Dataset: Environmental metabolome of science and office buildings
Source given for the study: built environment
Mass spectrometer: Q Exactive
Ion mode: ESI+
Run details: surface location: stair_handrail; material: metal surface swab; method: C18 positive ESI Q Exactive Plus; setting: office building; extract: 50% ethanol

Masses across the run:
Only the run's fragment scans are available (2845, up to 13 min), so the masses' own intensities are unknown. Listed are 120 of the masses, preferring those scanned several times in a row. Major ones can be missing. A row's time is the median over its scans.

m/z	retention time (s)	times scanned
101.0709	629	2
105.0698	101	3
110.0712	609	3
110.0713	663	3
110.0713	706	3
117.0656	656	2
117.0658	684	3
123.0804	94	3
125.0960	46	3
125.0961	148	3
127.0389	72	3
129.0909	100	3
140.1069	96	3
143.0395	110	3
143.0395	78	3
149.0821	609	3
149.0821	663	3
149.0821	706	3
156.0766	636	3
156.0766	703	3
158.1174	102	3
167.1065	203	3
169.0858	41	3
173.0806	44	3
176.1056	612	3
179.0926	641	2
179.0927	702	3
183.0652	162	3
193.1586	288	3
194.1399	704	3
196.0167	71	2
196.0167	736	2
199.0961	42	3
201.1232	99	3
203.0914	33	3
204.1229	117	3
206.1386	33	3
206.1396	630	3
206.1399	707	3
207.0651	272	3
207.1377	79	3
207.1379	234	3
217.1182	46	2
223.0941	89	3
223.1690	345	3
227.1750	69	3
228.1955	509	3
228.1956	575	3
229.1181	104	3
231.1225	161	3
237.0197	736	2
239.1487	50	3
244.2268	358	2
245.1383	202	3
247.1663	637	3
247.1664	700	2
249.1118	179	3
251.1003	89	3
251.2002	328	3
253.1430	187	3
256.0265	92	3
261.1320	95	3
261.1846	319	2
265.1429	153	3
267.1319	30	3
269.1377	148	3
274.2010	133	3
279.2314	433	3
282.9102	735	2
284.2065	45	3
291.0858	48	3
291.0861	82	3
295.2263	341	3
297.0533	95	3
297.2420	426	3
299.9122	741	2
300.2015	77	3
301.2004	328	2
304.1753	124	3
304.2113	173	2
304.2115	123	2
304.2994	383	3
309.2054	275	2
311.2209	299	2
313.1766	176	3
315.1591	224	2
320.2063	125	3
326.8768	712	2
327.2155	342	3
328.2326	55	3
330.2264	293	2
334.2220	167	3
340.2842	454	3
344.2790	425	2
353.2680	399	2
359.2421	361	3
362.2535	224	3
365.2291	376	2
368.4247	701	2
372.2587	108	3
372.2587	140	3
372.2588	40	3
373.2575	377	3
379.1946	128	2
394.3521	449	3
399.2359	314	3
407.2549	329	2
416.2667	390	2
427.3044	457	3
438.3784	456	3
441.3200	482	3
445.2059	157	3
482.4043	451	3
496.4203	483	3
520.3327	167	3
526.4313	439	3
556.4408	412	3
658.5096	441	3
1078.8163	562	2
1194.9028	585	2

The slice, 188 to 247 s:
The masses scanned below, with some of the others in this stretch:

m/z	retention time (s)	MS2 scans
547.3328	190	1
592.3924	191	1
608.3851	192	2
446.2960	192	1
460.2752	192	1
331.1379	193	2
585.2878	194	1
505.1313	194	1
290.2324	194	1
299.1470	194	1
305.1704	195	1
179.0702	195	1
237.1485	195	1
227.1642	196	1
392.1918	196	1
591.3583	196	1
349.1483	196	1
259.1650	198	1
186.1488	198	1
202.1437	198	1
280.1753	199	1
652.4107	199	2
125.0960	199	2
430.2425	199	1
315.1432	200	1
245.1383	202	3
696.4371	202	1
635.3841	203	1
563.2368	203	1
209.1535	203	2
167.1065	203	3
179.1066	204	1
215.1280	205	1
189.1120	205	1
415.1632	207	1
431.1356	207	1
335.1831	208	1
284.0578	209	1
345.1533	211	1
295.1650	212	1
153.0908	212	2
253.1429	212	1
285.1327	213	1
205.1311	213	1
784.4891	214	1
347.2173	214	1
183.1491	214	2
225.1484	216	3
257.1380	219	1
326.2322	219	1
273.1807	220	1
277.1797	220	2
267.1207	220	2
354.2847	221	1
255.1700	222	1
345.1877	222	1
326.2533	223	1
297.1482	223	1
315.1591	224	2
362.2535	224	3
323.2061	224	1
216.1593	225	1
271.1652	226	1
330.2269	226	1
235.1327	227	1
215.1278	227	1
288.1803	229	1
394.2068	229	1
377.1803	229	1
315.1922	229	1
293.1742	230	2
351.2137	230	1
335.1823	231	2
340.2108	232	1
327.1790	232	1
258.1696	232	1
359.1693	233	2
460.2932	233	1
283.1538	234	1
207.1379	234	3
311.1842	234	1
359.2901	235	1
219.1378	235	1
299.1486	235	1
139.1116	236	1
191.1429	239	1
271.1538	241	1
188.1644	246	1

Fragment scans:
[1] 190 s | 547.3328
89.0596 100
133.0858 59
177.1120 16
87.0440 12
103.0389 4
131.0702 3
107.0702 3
[M+H]+ of C24H50O13, probably dodecaethylene glycol, OCCOCCOCCOCCOCCOCCOCCOCCOCCOCCOCCOCCO. Confidence 0.84. Likely class: Organooxygen compounds.
Annotated peaks:
  87.0440 = C4H7O2+
  89.0596 = C4H9O2+ (piece *CCOCCO)
  133.0858 = C6H13O3+ (piece *CCOCCOCCO)
  177.1120 = C8H17O4+ (piece *CCOCCOCCOCCO)
Candidates for C24H50O13 [M+H]+, with the chance of each:
  dodecaethylene glycol, OCCOCCOCCOCCOCCOCCOCCOCCOCCOCCOCCOCCO, p=84%
  something else, p=16%

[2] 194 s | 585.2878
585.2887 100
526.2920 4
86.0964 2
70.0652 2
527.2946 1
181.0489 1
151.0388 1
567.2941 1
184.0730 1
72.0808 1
Elutes with scan 1, and together they fit one molecule, C24H50O13, as [M+H]+ there and [M+K]+ here. Without that clue: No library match. Formula: undetermined. Small ions: 86.0964 C5H12N+, 72.0808 C4H10N+, 70.0652 C4H8N+. Commonly read as 70.0652 (proline immonium), though other structures fit.

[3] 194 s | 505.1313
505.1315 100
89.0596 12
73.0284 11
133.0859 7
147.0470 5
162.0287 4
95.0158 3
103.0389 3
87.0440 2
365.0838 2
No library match. Formula: undetermined. Small ions: 133.0859 C6H13O3+, 103.0389 C4H7O3+, 89.0596 C4H9O2+, 87.0440 C4H7O2+, 73.0284 C3H5O2+. Commonly read as 133.0859 (polyethylene glycol unit), 89.0596 (polyethylene glycol unit), though other structures fit.

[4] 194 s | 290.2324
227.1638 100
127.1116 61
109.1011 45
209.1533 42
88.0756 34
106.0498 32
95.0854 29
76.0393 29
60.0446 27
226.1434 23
Tentative composition C15H32NO4+. Confidence 0.72.
Annotated peaks:
  60.0446 = C2H6NO+
  76.0393 = C2H6NO2+
  88.0756 = C4H10NO+
  95.0854 = C7H11+
  106.0498 = C3H8NO3+
  109.1011 = C8H13+
  127.1116 = C8H15O+
  209.1533 = C13H21O2+
  227.1638 = C13H23O3+

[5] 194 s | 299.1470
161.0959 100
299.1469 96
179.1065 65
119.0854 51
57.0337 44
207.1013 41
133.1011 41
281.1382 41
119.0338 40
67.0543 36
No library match. Formula: undetermined. Small ions: 133.1011 C10H13+, 119.0854 C9H11+, 119.0338 C4H7O4+, 67.0543 C5H7+, 57.0337 C3H5O+.

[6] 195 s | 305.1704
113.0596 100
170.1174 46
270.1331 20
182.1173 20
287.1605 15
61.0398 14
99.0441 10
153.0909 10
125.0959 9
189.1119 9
Ion C13H25N2O6+, likely [M+H]+ of C13H24N2O6; structure open. Confidence 0.95.
Annotated peaks:
  99.0441 = C5H7O2+
  113.0596 = C6H9O2+
  125.0959 = C8H13O+
  153.0909 = C9H13O2+
  170.1174 = C9H16NO2+
  182.1173 = C10H16NO2+
  189.1119 = C9H17O4+
  270.1331 = C13H20NO5+ (H2O + NH3 lost)
  287.1605 = C13H23N2O5+ (H2O lost)

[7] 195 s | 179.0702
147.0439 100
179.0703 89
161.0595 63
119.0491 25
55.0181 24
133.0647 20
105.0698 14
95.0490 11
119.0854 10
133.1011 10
[M+H]+, C10H10O3, COc1cc(C=CC=O)ccc1O, Coniferyl aldehyde [level 2]. Compound class: Benzenoids / Phenols.
Annotated peaks:
  55.0181 = C3H3O+
  95.0490 = C6H7O+ (C4H4O2 lost)
  105.0698 = C8H9+ (C2H2O3 lost)
  119.0491 = C8H7O+ (C2H4O2 lost)
  133.0647 = C9H9O+ (CH2O2 lost)
  147.0439 = C9H7O2+ coumaroyl acylium
  161.0595 = C10H9O2+ (H2O lost)
  179.0703 = precursor

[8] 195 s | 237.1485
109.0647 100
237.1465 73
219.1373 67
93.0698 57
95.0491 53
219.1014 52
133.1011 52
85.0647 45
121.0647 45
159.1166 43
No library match. Formula: undetermined. Precursor loses H2O to 219.1373. Small ions: 159.1166 C12H15+, 133.1011 C10H13+, 121.0647 C8H9O+, 109.0647 C7H9O+, 95.0491 C6H7O+, 93.0698 C7H9+, 85.0647 C5H9O+.

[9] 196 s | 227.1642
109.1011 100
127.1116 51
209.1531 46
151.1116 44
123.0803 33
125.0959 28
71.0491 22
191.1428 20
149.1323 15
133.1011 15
Ion C13H23O3+, likely [M+H]+ of C13H22O3; structure open. Confidence 0.89.
Annotated peaks:
  71.0491 = C4H7O+
  109.1011 = C8H13+
  123.0803 = C8H11O+
  125.0959 = C8H13O+
  127.1116 = C8H15O+
  133.1011 = C10H13+
  149.1323 = C11H17+ (C2H6O3 lost)
  151.1116 = C10H15O+ (C3H8O2 lost)
  191.1428 = C13H19O+ (2 H2O lost)
  209.1531 = C13H21O2+ (H2O lost)
Candidates for C13H22O3 [M+H]+, with the chance of each:
  6,6-dimethyl-2,5,10-undecanetrione, CC(=O)CCCC(C)(C)C(=O)CCC(C)=O, p=17%
  something else, p=83%

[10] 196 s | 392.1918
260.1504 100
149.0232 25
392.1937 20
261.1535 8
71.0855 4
Reads as magnesium adduct ion (MgC16H33N2O5Cl+). Confidence 0.54.

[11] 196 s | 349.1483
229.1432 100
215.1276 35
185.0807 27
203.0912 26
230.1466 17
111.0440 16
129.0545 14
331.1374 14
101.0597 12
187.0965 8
Ion C15H25O9+; neutral C15H24O9, RDBE 4; structure open.
Annotated peaks:
  101.0597 = C5H9O2+
  111.0440 = C6H7O2+
  129.0545 = C6H9O3+
  185.0807 = C9H13O4+
  187.0965 = C9H15O4+
  203.0912 = C9H15O5+
  215.1276 = C11H19O4+
  229.1432 = C12H21O4+
  331.1374 = C15H23O8+ (H2O lost)

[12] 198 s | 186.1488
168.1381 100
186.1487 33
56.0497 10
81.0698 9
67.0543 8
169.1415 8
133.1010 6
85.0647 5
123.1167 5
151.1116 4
Level 3: related to the [M+H]+ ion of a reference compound, NCC1(CC(=O)O)CC2CCC2C1, with +H2 (+2.0157 Da). So [M+H]+ of C10H19NO2. The link is tentative.
Annotated peaks:
  67.0543 = C5H7+
  81.0698 = C6H9+
  85.0647 = C5H9O+
  123.1167 = C9H15+ (CH5NO2 lost)
  133.1010 = C10H13+ (2 H2O + NH3 lost)
  151.1116 = C10H15O+ (H2O + NH3 lost)
  168.1381 = C10H18NO+ (H2O lost)
  186.1487 = precursor

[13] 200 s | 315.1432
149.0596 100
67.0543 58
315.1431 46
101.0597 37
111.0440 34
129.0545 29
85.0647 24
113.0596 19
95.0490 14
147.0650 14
Tentative composition C15H23O7+. Confidence 0.78.
Annotated peaks:
  67.0543 = C5H7+
  85.0647 = C5H9O+
  95.0490 = C6H7O+
  101.0597 = C5H9O2+
  111.0440 = C6H7O2+
  113.0596 = C6H9O2+
  129.0545 = C6H9O3+
  147.0650 = C6H11O4+
  149.0596 = C9H9O2+
  315.1431 = precursor

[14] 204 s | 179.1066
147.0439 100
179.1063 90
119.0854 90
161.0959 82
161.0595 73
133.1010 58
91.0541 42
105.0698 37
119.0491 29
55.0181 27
Ion C11H15O2+, likely [M+H]+ of C11H14O2; structure open. Confidence 0.72.
Annotated peaks:
  55.0181 = C3H3O+
  91.0541 = C7H7+ (C4H8O2 lost)
  105.0698 = C8H9+ (C3H6O2 lost)
  119.0491 = C8H7O+ (C3H8O lost)
  119.0854 = C9H11+ (C2H4O2 lost)
  133.1010 = C10H13+ (CH2O2 lost)
  161.0959 = C11H13O+ (H2O lost)
  179.1063 = precursor

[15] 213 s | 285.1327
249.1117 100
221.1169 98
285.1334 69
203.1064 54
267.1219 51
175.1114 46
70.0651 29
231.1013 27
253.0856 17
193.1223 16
Formula C14H20O6 ([M+H]+), rings plus double bonds: 5. No structure assigned.
Annotated peaks:
  175.1114 = C12H15O+
  193.1223 = C12H17O2+ (C2H4O4 lost)
  203.1064 = C13H15O2+
  221.1169 = C13H17O3+ (CH2O2 + H2O lost)
  231.1013 = C14H15O3+ (3 H2O lost)
  249.1117 = C14H17O4+ (2 H2O lost)
  267.1219 = C14H19O5+ (H2O lost)
  285.1334 = precursor

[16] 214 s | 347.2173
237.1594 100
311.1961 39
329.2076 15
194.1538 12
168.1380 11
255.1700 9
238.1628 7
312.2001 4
Ion C16H31N2O6+, likely [M+H]+ of C16H30N2O6; structure open. Confidence 0.84.
Annotated peaks:
  168.1380 = C10H18NO+
  194.1538 = C12H20NO+
  237.1594 = C13H21N2O2+
  255.1700 = C13H23N2O3+ (C3H8O3 lost)
  311.1961 = C16H27N2O4+ (2 H2O lost)
  329.2076 = C16H29N2O5+ (H2O lost)

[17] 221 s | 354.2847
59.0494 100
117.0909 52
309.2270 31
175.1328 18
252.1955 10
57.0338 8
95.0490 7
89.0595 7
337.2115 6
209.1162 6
Ion C17H40NO6+, likely [M+NH4]+ of C17H36O6; structure open. Confidence 0.89. Likely class: Organooxygen compounds.
Annotated peaks:
  57.0338 = C3H5O+
  59.0494 = C3H7O+
  89.0595 = C4H9O2+
  95.0490 = C6H7O+
  117.0909 = C6H13O2+
  175.1328 = C9H19O3+
  252.1955 = C15H26NO2+
  309.2270 = C15H33O6+ (C2H7N lost)
Candidates for C17H36O6 [M+NH4]+, with the chance of each:
  CCOCC(C)OCC(C)OCC(C)OCC(C)OCC(C)O, p=46%
  CCOC(C)COC(C)COC(C)COC(C)COC(C)CO, p=29%
  something else, p=25%

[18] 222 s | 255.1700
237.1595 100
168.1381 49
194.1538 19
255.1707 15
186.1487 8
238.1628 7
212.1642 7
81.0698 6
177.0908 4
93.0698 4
The ion is C13H23N2O3+. Confidence 0.98.
Annotated peaks:
  81.0698 = C6H9+
  168.1381 = C10H18NO+ (C3H5NO2 lost)
  177.0908 = C11H13O2+
  186.1487 = C10H20NO2+ (C3H3NO lost)
  194.1538 = C12H20NO+ (CH3NO2 lost)
  212.1642 = C12H22NO2+ (HNCO lost)
  237.1595 = C13H21N2O2+ (H2O lost)
  255.1707 = precursor

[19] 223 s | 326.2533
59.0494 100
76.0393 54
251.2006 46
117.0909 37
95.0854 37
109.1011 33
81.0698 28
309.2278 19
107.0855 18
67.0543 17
The ion is C15H36NO6+. Confidence 0.99.
Annotated peaks:
  59.0494 = C3H7O+
  67.0543 = C5H7+
  81.0698 = C6H9+
  95.0854 = C7H11+
  107.0855 = C8H11+
  109.1011 = C8H13+
  117.0909 = C6H13O2+
  309.2278 = C15H33O6+ (NH3 lost)

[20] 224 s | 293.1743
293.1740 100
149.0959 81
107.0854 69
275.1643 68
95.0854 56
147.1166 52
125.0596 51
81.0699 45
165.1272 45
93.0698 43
The ion is C17H25O4+. Confidence 0.99.
Annotated peaks:
  81.0699 = C6H9+
  93.0698 = C7H9+
  95.0854 = C7H11+
  107.0854 = C8H11+
  125.0596 = C7H9O2+
  147.1166 = C11H15+
  149.0959 = C10H13O+
  165.1272 = C11H17O+
  275.1643 = C17H23O3+ (H2O lost)
  293.1740 = precursor

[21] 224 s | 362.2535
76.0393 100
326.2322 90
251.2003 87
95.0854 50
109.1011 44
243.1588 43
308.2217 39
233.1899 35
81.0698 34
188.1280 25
Ion C18H36NO6+, likely [M+H]+ of C18H35NO6; structure open. Confidence 0.98. Likely class: Carboxylic acids and derivatives.
Annotated peaks:
  76.0393 = C2H6NO2+
  81.0698 = C6H9+
  95.0854 = C7H11+
  109.1011 = C8H13+
  188.1280 = C9H18NO3+
  233.1899 = C16H25O+
  243.1588 = C13H23O4+
  251.2003 = C16H27O2+
  308.2217 = C18H30NO3+ (3 H2O lost)
  326.2322 = C18H32NO4+ (2 H2O lost)
Candidates for C18H35NO6 [M+H]+, with the chance of each:
  O=C(O)CNC(=O)CCCCCCCC(O)C(O)CCCCCCO (in silico), p=16%
  something else, p=84%

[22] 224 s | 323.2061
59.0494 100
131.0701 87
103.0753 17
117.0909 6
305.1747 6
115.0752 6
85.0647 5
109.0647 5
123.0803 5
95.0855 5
Ion C15H31O7+, likely [M+H]+ of C15H30O7; structure open. Confidence 0.94. Likely class: Organooxygen compounds.
Annotated peaks:
  59.0494 = C3H7O+
  85.0647 = C5H9O+
  95.0855 = C7H11+
  103.0753 = C5H11O2+
  109.0647 = C7H9O+
  115.0752 = C6H11O2+
  117.0909 = C6H13O2+
  123.0803 = C8H11O+
  131.0701 = C6H11O3+
Candidates for C15H30O7 [M+H]+, with the chance of each:
  CC(O)COC(C)COC(C)COC(C)COC(C)C(=O)O (in silico), p=16%
  CC(O)COC(C)COC(C)COC(C)COCCC(=O)O, p=3%
  something else, p=81%

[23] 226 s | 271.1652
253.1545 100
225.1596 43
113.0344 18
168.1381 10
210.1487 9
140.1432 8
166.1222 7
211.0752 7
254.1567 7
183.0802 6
Ion C13H23N2O4+, likely [M+H]+ of C13H22N2O4; structure open. Confidence 0.99.
Annotated peaks:
  113.0344 = C4H5N2O2+
  140.1432 = C9H18N+
  166.1222 = C10H16NO+
  168.1381 = C10H18NO+
  210.1487 = C12H20NO2+ (CH3NO2 lost)
  225.1596 = C12H21N2O2+ (CH2O2 lost)
  253.1545 = C13H21N2O3+ (H2O lost)

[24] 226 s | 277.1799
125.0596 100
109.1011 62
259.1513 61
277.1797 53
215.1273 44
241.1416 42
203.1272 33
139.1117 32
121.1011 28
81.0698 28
The ion is C17H25O3+. Confidence 1.00.
Annotated peaks:
  81.0698 = C6H9+
  109.1011 = C8H13+
  121.1011 = C9H13+
  125.0596 = C7H9O2+
  139.1117 = C9H15O+
  277.1797 = precursor

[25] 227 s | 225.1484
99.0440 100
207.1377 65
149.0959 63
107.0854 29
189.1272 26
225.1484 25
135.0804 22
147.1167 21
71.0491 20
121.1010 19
Ion C13H21O3+, likely [M+H]+ of C13H20O3; structure open. Confidence 0.91.
Annotated peaks:
  71.0491 = C4H7O+
  99.0440 = C5H7O2+
  107.0854 = C8H11+
  121.1010 = C9H13+
  135.0804 = C9H11O+ (C4H10O2 lost)
  147.1167 = C11H15+ (C2H6O3 lost)
  149.0959 = C10H13O+ (C3H8O2 lost)
  189.1272 = C13H17O+ (2 H2O lost)
  207.1377 = C13H19O2+ (H2O lost)
  225.1484 = precursor

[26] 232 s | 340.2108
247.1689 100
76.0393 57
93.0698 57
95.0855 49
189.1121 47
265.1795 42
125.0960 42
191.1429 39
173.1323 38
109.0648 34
The ion is C18H30NO5+. Confidence 0.93. Likely class: Carboxylic acids and derivatives.
Annotated peaks:
  76.0393 = C2H6NO2+
  93.0698 = C7H9+
  95.0855 = C7H11+
  109.0648 = C7H9O+
  125.0960 = C8H13O+
  173.1323 = C13H17+
  189.1121 = C9H17O4+
  191.1429 = C13H19O+
  247.1689 = C16H23O2+ (C2H7NO3 lost)
  265.1795 = C16H25O3+ (C2H5NO2 lost)

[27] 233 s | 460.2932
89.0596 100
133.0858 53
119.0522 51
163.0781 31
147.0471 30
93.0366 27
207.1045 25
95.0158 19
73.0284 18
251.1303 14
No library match. Formula: undetermined. Small ions: 133.0858 C6H13O3+, 89.0596 C4H9O2+, 73.0284 C3H5O2+. Commonly read as 133.0858 (polyethylene glycol unit), 89.0596 (polyethylene glycol unit), though other structures fit.

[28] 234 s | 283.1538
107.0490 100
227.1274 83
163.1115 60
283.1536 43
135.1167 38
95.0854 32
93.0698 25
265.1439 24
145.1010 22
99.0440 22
The ion is C15H23O5+. Confidence 1.00.
Annotated peaks:
  93.0698 = C7H9+
  95.0854 = C7H11+
  99.0440 = C5H7O2+
  107.0490 = C7H7O+
  135.1167 = C10H15+
  145.1010 = C11H13+
  163.1115 = C11H15O+
  227.1274 = C12H19O4+ (C3H4O lost)
  265.1439 = C15H21O4+ (H2O lost)
  283.1536 = precursor

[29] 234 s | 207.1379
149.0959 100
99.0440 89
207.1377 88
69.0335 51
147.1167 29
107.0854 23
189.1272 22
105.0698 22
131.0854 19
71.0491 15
The ion is C13H19O2+. Confidence 0.99.
Annotated peaks:
  69.0335 = C4H5O+
  71.0491 = C4H7O+
  99.0440 = C5H7O2+
  105.0698 = C8H9+
  107.0854 = C8H11+
  131.0854 = C10H11+ (C3H8O2 lost)
  147.1167 = C11H15+ (C2H4O2 lost)
  149.0959 = C10H13O+ (C3H6O lost)
  189.1272 = C13H17O+ (H2O lost)
  207.1377 = precursor

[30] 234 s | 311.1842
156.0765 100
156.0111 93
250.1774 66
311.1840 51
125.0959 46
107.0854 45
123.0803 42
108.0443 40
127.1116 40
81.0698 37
The ion is C17H27O5+. This ion alone may not settle the call. Confidence 0.91.
Annotated peaks:
  81.0698 = C6H9+
  107.0854 = C8H11+
  123.0803 = C8H11O+
  125.0959 = C8H13O+
  127.1116 = C8H15O+
  311.1840 = precursor

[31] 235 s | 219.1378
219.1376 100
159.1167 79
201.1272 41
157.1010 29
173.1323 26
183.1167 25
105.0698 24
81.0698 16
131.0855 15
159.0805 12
The ion is C14H19O2+. Confidence 1.00.
Annotated peaks:
  81.0698 = C6H9+
  105.0698 = C8H9+
  131.0855 = C10H11+ (C4H8O2 lost)
  157.1010 = C12H13+ (C2H6O2 lost)
  159.0805 = C11H11O+ (C3H8O lost)
  159.1167 = C12H15+ (C2H4O2 lost)
  173.1323 = C13H17+ (CH2O2 lost)
  183.1167 = C14H15+ (2 H2O lost)
  201.1272 = C14H17O+ (H2O lost)
  219.1376 = precursor

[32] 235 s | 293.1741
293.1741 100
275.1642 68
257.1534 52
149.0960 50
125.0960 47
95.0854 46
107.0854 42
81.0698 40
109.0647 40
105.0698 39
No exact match. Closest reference: Dihydroartemisinin, CC1CCC2C(C)C(O)OC3OC4(C)CCC1C32OO4 ([M+H-H2O]+ 267.1591), shifted by +26.0157 (+C2H2). Ion formula C17H25O4+. The link is tentative.
Annotated peaks:
  81.0698 = C6H9+
  95.0854 = C7H11+
  105.0698 = C8H9+
  107.0854 = C8H11+
  109.0647 = C7H9O+
  125.0960 = C8H13O+
  149.0960 = C10H13O+
  257.1534 = C17H21O2+ (2 H2O lost)
  275.1642 = C17H23O3+ (H2O lost)
  293.1741 = precursor

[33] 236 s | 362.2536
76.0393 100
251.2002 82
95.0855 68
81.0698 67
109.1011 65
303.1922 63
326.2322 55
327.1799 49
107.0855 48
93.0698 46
Ion C18H36NO6+, likely [M+H]+ of C18H35NO6; structure open. Confidence 0.94.
Annotated peaks:
  76.0393 = C2H6NO2+
  81.0698 = C6H9+
  93.0698 = C7H9+
  95.0855 = C7H11+
  107.0855 = C8H11+
  109.1011 = C8H13+
  251.2002 = C16H27O2+
  326.2322 = C18H32NO4+ (2 H2O lost)
Candidates for C18H35NO6 [M+H]+, with the chance of each:
  O=C(O)CNC(=O)CCCCCCCC(O)C(O)CCCCCCO (in silico), p=16%
  something else, p=84%

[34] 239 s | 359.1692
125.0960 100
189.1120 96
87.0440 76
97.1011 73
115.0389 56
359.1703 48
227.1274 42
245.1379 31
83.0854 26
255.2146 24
Tentative composition C17H27O8+.
Annotated peaks:
  83.0854 = C6H11+
  87.0440 = C4H7O2+
  97.1011 = C7H13+
  115.0389 = C5H7O3+
  125.0960 = C8H13O+
  189.1120 = C9H17O4+
  227.1274 = C12H19O4+
  245.1379 = C12H21O5+
  359.1703 = precursor

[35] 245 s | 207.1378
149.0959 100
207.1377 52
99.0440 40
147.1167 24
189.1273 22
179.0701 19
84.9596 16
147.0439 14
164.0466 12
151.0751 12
The ion is C13H19O2+. Confidence 0.99.
Annotated peaks:
  99.0440 = C5H7O2+
  147.1167 = C11H15+ (C2H4O2 lost)
  149.0959 = C10H13O+ (C3H6O lost)
  151.0751 = C9H11O2+ (C4H8 lost)
  189.1273 = C13H17O+ (H2O lost)
  207.1377 = precursor

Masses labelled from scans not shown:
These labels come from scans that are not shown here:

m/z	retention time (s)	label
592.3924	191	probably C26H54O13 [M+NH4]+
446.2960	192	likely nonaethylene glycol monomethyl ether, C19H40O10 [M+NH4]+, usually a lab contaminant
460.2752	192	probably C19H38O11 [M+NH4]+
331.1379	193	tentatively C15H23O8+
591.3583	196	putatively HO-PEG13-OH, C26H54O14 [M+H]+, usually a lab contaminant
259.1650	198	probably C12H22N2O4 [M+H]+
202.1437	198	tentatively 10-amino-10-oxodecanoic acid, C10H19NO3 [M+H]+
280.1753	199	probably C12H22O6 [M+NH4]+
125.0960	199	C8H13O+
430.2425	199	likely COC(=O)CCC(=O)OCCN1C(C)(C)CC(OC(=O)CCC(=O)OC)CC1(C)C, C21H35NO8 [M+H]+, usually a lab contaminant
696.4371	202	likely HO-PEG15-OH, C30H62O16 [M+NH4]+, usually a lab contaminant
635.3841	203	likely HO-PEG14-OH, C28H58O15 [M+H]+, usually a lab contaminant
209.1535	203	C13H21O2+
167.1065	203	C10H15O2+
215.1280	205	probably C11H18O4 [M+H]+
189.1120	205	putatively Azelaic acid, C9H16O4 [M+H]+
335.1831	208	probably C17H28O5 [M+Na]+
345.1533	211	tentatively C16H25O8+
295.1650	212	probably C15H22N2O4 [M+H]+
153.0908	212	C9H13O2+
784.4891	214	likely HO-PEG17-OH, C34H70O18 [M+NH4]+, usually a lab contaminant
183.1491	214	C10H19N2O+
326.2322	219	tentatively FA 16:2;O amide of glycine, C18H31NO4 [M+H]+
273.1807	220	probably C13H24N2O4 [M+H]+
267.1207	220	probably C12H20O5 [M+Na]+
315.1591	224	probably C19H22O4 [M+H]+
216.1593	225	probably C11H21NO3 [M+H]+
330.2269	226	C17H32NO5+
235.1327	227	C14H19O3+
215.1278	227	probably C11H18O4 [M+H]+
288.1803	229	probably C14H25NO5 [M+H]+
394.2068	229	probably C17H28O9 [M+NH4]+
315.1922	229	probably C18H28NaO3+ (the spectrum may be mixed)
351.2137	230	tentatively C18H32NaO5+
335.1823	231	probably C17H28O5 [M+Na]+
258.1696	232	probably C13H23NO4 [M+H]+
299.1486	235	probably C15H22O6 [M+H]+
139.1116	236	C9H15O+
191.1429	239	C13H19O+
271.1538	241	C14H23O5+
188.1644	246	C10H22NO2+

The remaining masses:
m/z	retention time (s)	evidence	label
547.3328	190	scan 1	likely dodecaethylene glycol, C24H50O13 [M+H]+, usually a lab contaminant
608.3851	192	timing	probably [M+NH4]+ of the molecule that gives 591.3583 (putatively HO-PEG13-OH), usually a lab contaminant
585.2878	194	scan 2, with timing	probably [M+K]+ of the molecule that gives 547.3328 (likely dodecaethylene glycol), usually a lab contaminant
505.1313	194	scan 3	not assigned
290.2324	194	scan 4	tentatively C15H32NO4+
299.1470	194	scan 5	not assigned
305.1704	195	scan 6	probably C13H24N2O6 [M+H]+
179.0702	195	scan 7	putatively Coniferyl aldehyde, C10H10O3 [M+H]+
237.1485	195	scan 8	not assigned
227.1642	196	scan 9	probably C13H22O3 [M+H]+
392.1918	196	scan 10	probably a magnesium adduct ion
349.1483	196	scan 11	C15H25O9+
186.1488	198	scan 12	probably C10H19NO2 [M+H]+
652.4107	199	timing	probably [M+NH4]+ of the molecule that gives 635.3841 (likely HO-PEG14-OH), usually a lab contaminant
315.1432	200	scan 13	tentatively C15H23O7+
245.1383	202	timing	probably [M+H-H2O]+ of the molecule that gives 280.1753 (C12H22O6)
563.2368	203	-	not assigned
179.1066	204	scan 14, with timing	probably [M+H-2H2O]+ of the molecule that gives 215.1280 (C11H18O4)
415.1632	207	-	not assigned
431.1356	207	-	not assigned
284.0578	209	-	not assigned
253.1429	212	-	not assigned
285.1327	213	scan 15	probably C14H20O6 [M+H]+
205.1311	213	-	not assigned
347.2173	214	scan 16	probably C16H30N2O6 [M+H]+
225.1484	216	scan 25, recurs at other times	probably C13H20O3 [M+H]+ (perhaps background, or a peak's tail)
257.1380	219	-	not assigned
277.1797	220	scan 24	C17H25O3+
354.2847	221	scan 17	probably C17H36O6 [M+NH4]+
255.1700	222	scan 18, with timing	probably [M+H-H2O]+ of the molecule that gives 273.1807 (C13H24N2O4)
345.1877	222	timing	probably [M+Na]+ of the molecule that gives 323.2061 (C15H30O7)
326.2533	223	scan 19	C15H36NO6+
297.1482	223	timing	probably [M+H-H2O]+ of the molecule that gives 315.1591 (C19H22O4)
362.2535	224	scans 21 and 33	probably C18H35NO6 [M+H]+
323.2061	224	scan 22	probably C15H30O7 [M+H]+
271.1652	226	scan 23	probably C13H22N2O4 [M+H]+
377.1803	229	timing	probably [M+H]+ of the molecule that gives 394.2068 (C17H28O9)
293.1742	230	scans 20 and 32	C17H25O4+
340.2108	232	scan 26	C18H30NO5+
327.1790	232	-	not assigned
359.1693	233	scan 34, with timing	probably [M+H-H2O]+ of the molecule that gives 394.2068 (C17H28O9)
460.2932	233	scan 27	not assigned
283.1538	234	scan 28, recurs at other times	C15H23O5+ (perhaps background, or a peak's tail)
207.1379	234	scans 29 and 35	C13H19O2+
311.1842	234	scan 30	probably C17H27O5+
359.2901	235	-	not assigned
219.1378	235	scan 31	C14H19O2+

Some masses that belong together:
- At 190 s, 2 masses probably come from one molecule, likely dodecaethylene glycol (C24H50O13), usually a lab contaminant: 547.3328 [M+H]+ and 585.2878 [M+K]+.
- At 196 s, 2 masses probably come from one molecule, putatively HO-PEG13-OH (C26H54O14), usually a lab contaminant: 591.3583 [M+H]+ and 608.3851 [M+NH4]+.
- At 199 s, 2 masses probably come from one molecule, C12H22O6: 280.1753 [M+NH4]+ and 245.1383 [M+H-H2O]+.
- At 203 s, 2 masses probably come from one molecule, likely HO-PEG14-OH (C28H58O15), usually a lab contaminant: 635.3841 [M+H]+ and 652.4107 [M+NH4]+.
- At 205 s, 2 masses probably come from one molecule, C11H18O4: 215.1280 [M+H]+ and 179.1066 [M+H-2H2O]+.
- At 220 s, 2 masses probably come from one molecule, C13H24N2O4: 273.1807 [M+H]+ and 255.1700 [M+H-H2O]+.
- At 224 s, 2 masses probably come from one molecule, C19H22O4: 315.1591 [M+H]+ and 297.1482 [M+H-H2O]+.
- At 224 s, 2 masses probably come from one molecule, C15H30O7: 323.2061 [M+H]+ and 345.1877 [M+Na]+.
- At 229 s, 3 masses probably come from one molecule, C17H28O9: 394.2068 [M+NH4]+, 377.1803 [M+H]+ and 359.1693 [M+H-H2O]+.